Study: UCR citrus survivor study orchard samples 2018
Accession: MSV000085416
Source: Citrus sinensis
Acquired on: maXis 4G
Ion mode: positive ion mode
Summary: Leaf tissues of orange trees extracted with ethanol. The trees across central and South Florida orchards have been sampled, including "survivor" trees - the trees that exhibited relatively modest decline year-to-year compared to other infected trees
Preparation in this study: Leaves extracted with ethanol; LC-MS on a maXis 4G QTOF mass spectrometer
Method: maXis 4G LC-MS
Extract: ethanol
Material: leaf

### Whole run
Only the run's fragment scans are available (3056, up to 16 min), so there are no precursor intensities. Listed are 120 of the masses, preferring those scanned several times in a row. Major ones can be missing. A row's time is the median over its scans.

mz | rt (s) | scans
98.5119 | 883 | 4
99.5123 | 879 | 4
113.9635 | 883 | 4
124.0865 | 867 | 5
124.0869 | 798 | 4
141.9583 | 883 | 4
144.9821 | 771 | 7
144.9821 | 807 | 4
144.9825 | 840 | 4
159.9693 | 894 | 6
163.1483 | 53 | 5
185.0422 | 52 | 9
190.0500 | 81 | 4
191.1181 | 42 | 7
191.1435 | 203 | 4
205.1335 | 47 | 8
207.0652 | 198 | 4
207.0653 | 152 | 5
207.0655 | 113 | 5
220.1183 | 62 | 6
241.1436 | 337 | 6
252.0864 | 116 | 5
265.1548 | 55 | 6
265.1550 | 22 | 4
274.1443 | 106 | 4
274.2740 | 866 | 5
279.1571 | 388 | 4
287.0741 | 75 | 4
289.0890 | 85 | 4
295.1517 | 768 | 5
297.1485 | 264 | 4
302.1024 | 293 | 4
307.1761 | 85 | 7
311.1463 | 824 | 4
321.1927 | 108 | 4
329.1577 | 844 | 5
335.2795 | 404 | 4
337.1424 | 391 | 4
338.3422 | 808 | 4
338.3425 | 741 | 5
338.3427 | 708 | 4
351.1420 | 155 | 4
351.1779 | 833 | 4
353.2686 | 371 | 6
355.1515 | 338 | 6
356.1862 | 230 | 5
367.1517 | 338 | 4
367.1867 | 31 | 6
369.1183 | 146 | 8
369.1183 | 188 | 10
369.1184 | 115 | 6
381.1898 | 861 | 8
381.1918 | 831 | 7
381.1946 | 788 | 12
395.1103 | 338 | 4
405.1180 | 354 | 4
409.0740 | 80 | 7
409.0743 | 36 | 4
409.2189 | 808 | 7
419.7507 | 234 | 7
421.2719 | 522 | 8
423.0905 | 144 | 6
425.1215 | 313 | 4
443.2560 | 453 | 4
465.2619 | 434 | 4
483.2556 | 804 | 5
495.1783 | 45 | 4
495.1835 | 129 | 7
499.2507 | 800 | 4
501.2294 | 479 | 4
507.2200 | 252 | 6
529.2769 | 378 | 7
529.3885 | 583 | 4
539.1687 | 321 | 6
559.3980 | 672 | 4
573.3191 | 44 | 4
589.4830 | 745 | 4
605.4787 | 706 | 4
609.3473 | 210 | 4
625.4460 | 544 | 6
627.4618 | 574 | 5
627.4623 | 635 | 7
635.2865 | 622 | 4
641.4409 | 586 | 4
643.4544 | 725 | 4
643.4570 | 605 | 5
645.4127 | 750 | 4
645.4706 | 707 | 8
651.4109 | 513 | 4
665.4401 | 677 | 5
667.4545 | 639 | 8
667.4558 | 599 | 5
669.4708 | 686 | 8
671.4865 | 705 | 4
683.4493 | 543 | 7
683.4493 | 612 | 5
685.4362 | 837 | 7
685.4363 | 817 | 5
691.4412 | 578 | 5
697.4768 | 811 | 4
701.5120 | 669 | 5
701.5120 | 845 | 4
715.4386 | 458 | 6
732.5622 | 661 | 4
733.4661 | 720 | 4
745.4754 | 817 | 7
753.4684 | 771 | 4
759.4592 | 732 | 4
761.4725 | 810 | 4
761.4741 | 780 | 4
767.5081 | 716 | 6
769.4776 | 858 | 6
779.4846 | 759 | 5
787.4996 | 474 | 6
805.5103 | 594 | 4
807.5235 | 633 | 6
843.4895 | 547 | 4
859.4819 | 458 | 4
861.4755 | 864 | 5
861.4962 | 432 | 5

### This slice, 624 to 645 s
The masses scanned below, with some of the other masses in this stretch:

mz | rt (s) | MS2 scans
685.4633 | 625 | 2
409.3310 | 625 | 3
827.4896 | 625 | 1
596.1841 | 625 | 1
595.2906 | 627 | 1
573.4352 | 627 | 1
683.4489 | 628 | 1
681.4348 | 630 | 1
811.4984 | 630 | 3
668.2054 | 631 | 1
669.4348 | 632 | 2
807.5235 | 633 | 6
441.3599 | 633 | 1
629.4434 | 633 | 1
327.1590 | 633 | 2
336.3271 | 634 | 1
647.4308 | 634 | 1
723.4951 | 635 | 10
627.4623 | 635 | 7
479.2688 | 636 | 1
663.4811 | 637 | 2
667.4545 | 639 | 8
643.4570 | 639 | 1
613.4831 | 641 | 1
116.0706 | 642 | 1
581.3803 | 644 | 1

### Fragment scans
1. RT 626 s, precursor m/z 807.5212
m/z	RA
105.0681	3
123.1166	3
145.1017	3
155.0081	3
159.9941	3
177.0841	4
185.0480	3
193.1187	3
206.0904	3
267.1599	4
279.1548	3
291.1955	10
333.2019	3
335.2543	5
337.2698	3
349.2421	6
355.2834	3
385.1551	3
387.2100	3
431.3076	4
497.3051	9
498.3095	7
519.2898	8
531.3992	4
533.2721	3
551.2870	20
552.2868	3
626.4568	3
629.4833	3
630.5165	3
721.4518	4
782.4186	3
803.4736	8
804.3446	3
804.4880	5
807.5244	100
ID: By mass alone: 145.1017 C11H13+, 123.1166 C9H15+. No confident formula. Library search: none.

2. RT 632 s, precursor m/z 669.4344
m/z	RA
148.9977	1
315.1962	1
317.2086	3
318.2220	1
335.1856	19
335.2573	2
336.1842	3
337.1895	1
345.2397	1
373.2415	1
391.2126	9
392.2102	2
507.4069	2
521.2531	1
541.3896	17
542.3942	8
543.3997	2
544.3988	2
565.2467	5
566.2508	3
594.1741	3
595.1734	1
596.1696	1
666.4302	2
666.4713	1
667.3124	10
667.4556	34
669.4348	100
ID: Tentative composition C40H61O8+. A better scan would help confirm this.
Peak assignments:
335.1856: C19H27O5+
335.2573: C21H35O3+
391.2126: C22H31O6+
507.4069: C31H55O5+
541.3896: C34H53O5+
669.4348: C40H61O8+ precursor

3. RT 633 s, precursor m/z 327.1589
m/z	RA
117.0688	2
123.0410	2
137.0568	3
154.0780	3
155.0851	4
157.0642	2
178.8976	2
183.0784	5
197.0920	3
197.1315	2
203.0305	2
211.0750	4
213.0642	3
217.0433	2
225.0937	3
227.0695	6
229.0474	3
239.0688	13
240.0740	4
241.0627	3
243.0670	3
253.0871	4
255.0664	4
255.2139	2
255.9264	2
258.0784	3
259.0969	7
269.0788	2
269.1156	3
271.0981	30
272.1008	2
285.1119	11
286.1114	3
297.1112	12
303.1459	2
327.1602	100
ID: C20H23O4+; most likely C20H22O4 as [M+H]+. No structure assigned.
Peak assignments:
154.0780: C12H10+•
155.0851: C12H11+
157.0642: C11H9O+
197.1315: C15H17+
211.0750: C14H11O2+
227.0695: C14H11O3+
239.0688: C15H11O3+ loss of C5H12O
253.0871: C16H13O3+ loss of C4H10O
255.0664: C15H11O4+ loss of C5H12
259.0969: C15H15O4+ loss of C5H8
269.1156: C17H17O3+ loss of C3H6O
285.1119: C17H17O4+ loss of C3H6
297.1112: C18H17O4+ loss of C2H6
327.1602: C20H23O4+ precursor
Candidates for C20H22O4 [M+H]+, with the chance of each:
Dentatin, C=CC(C)(C)c1c2c(c(OC)c3ccc(=O)oc13)C=CC(C)(C)O2 (0.29)
C=CC(C)(C)c1c(OC)c2c(c3ccc(=O)oc13)OC(C)(C)C=C2 (0.17)
not listed (0.54)

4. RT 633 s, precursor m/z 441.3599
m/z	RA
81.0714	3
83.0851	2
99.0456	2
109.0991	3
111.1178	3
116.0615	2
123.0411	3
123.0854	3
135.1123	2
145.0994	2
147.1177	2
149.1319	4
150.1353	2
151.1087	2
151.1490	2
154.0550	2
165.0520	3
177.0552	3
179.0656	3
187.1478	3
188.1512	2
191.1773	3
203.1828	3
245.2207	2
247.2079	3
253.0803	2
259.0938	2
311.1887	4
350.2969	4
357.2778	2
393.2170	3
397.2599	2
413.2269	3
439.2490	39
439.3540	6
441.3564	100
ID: Neutral losses: C3H9NO2 to 350.2969. By mass alone: 151.1490 C11H19+, 149.1319 C11H17+, 147.1177 C11H15+, 135.1123 C5H15N2O2+, 83.0851 C6H11+. No confident formula. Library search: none.

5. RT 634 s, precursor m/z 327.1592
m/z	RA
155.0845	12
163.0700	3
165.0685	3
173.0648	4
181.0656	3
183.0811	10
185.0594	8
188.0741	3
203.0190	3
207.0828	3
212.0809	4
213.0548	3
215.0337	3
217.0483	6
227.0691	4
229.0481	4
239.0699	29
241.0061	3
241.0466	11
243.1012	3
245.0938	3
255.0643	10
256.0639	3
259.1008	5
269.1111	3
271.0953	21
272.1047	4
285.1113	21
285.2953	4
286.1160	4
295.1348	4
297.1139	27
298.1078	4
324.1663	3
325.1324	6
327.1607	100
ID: C20H23O4+; most likely C20H22O4 as [M+H]+. No structure assigned.
Peak assignments:
155.0845: C12H11+
181.0656: C13H9O+
183.0811: C13H11O+
185.0594: C12H9O2+
213.0548: C13H9O3+
215.0337: C12H7O4+
217.0483: C12H9O4+
227.0691: C14H11O3+
239.0699: C15H11O3+ loss of C5H12O
243.1012: C15H15O3+ loss of C5H8O
255.0643: C15H11O4+ loss of C5H12
271.0953: C16H15O4+ loss of C4H8
272.1047: C16H16O4+•
285.1113: C17H17O4+ loss of C3H6
327.1607: C20H23O4+ precursor
Candidates for C20H22O4 [M+H]+, with the chance of each:
Dentatin, C=CC(C)(C)c1c2c(c(OC)c3ccc(=O)oc13)C=CC(C)(C)O2 (0.29)
C=CC(C)(C)c1c(OC)c2c(c3ccc(=O)oc13)OC(C)(C)C=C2 (0.17)
not listed (0.54)

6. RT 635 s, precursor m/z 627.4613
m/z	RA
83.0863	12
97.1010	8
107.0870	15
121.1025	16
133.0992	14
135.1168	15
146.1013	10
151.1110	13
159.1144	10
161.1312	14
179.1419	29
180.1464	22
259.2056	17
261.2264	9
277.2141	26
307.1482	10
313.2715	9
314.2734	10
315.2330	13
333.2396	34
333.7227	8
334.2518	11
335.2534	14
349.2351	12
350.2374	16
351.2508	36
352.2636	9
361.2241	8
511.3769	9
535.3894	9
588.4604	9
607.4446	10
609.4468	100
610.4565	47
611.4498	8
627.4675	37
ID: Tentative composition C39H63O6+. A better scan would help confirm this.

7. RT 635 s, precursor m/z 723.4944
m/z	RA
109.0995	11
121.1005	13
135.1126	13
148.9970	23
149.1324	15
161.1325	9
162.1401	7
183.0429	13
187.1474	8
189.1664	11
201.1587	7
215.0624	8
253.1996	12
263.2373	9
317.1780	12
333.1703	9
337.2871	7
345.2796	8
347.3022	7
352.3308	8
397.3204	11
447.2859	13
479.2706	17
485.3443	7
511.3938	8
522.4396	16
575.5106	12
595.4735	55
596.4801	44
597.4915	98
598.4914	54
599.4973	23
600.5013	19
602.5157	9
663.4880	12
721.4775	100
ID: Tentative composition C41H72O8P+.

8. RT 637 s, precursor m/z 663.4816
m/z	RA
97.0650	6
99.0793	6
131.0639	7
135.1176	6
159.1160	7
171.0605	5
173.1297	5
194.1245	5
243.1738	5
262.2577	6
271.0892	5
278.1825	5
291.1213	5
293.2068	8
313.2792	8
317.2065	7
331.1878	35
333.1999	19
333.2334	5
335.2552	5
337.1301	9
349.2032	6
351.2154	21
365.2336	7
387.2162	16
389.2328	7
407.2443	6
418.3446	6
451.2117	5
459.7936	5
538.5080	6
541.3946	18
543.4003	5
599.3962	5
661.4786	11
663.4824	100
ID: Tentative composition C37H68NaO8+. A better scan would help confirm this.

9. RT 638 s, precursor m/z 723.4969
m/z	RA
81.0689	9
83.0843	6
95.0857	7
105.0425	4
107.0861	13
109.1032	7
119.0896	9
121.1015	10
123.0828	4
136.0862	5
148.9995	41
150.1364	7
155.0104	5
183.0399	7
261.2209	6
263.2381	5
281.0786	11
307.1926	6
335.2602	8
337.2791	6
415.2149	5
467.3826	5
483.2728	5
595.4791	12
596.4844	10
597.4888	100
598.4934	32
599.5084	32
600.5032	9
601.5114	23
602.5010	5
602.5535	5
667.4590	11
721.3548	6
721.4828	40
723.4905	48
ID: C41H72O8P+; most likely C41H71O8P as [M+H]+. No structure assigned.
Peak assignments:
81.0689: C6H9+
95.0857: C7H11+
107.0861: C8H11+
121.1015: C9H13+
148.9995: C4H6O4P+
155.0104: C3H8O5P+
261.2209: C18H29O+
263.2381: C18H31O+
281.0786: C10H18O7P+
597.4888: C39H65O4+
723.4905: C41H72O8P+ precursor

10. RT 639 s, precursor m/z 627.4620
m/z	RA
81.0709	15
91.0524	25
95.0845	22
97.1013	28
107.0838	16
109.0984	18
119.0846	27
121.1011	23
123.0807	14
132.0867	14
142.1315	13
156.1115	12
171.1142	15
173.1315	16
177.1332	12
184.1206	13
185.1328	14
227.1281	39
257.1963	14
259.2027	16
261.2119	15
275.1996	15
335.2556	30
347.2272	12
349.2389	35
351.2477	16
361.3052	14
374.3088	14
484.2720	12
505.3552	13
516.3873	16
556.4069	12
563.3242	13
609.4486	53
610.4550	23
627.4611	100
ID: Tentative composition C39H63O6+.

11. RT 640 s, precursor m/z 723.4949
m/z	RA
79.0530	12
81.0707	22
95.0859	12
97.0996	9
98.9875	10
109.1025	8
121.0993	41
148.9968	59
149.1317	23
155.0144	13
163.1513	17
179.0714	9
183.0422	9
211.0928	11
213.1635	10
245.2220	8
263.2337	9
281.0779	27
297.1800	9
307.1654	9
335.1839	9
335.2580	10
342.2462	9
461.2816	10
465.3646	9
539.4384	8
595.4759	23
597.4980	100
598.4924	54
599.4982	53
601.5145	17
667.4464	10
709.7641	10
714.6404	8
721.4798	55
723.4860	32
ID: Tentative composition C41H72O8P+. A better scan would help confirm this.

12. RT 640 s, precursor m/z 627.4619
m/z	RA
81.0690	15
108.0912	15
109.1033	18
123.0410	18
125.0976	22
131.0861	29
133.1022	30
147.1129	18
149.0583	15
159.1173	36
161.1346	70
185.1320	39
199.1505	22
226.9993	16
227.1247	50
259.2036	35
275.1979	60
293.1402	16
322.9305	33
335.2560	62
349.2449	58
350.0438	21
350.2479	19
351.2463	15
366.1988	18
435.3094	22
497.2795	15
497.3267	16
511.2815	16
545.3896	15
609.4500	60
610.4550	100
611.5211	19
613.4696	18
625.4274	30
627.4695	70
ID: Neutral losses: H2O to 609.4500. By mass alone: 159.1173 C12H15+, 147.1129 C6H15N2O2+, 131.0861 C10H11+, 81.0690 C6H9+. No confident formula. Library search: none.

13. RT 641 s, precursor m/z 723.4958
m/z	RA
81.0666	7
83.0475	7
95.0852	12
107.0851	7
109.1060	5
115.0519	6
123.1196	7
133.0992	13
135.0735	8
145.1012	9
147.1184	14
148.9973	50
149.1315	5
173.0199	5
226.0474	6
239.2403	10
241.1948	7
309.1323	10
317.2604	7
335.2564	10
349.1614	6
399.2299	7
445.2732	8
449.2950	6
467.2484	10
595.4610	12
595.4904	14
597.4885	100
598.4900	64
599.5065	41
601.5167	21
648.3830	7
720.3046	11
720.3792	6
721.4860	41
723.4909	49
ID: C41H72O8P+; most likely C41H71O8P as [M+H]+. No structure assigned.
Peak assignments:
95.0852: C7H11+
107.0851: C8H11+
145.1012: C11H13+
149.1315: C11H17+
173.0199: C3H10O6P+
241.1948: C18H25+
335.2564: C21H35O3+
399.2299: C21H36O5P+
445.2732: C23H42O6P+
599.5065: C39H67O4+
601.5167: C39H69O4+
Candidates for C41H71O8P [M+H]+, with the chance of each:
CCC=CCC=CCC=CCC=CCCCCCCCCC(=O)OC(COC(=O)CCCCCCCC=CCCCC)COP(=O)(O)OCC (0.07)
CCC=CCC=CCC=CCC=CCCCCCCC(=O)OC(COC(=O)CCCCCCCC=CCCCCCC)COP(=O)(O)OCC (0.07)
CCC=CCC=CCC=CCCCCCC(=O)OC(COC(=O)CCCCCCCCCC=CCC=CCCCCC)COP(=O)(O)OCC (0.07)
CCC=CCC=CCC=CCC=CCCCCC(=O)OC(COC(=O)CCCCCCCC=CCCCCCCCC)COP(=O)(O)OCC (0.06)
CCC=CCC=CCC=CCCCCCCCC(=O)OC(COC(=O)CCCCCCCC=CCC=CCCCCC)COP(=O)(O)OCC (0.05)
not listed (0.68)

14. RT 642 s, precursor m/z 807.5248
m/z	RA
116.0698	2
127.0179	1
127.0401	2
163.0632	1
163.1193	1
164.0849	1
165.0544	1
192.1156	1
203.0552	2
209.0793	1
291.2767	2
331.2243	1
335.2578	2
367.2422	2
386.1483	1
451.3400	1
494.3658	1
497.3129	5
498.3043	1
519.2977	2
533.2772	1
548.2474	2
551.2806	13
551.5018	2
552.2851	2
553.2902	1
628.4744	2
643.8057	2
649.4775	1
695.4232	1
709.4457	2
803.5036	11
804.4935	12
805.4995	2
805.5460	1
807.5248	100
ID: By mass alone: 116.0698 C5H10NO2+. No confident formula. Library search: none.

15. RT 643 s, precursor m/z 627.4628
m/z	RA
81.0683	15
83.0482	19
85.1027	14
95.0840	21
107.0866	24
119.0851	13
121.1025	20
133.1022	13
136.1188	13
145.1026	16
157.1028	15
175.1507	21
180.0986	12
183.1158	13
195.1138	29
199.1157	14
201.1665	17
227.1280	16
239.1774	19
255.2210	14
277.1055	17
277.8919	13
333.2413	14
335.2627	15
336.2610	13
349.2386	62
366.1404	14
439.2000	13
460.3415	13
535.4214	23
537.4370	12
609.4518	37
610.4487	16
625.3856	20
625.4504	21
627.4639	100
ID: Tentative composition C39H63O6+. A better scan would help confirm this.

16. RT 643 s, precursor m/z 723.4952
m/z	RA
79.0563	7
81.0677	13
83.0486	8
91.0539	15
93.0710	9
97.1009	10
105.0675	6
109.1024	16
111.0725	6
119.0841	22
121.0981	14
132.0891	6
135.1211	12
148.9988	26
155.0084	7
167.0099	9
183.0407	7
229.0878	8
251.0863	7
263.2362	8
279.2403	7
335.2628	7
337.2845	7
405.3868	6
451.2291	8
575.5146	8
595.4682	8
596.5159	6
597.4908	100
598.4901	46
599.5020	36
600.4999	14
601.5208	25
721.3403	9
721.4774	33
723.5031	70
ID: By mass alone: 97.1009 C7H13+, 91.0539 C7H7+. No confident formula. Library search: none.

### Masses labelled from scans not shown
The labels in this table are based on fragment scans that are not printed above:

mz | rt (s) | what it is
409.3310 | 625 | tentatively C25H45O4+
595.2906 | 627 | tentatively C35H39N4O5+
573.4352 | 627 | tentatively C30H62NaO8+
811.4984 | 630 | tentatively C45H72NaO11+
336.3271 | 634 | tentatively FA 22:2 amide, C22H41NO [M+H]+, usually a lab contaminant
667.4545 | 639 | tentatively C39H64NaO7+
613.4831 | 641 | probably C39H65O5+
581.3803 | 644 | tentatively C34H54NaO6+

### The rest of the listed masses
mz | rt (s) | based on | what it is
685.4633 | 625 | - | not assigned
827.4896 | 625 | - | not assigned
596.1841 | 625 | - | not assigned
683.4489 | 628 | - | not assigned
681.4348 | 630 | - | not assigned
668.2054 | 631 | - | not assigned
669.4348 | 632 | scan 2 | tentatively C40H61O8+
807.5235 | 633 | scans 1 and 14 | not assigned
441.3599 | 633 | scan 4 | not assigned
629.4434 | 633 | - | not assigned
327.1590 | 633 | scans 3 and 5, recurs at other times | probably C20H22O4 [M+H]+ (perhaps background, or a peak's tail)
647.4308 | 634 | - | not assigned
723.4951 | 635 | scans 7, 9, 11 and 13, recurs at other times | probably C41H71O8P [M+H]+ (perhaps background, or a peak's tail)
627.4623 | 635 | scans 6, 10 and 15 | tentatively C39H63O6+
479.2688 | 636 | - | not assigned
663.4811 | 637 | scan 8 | tentatively C37H68NaO8+
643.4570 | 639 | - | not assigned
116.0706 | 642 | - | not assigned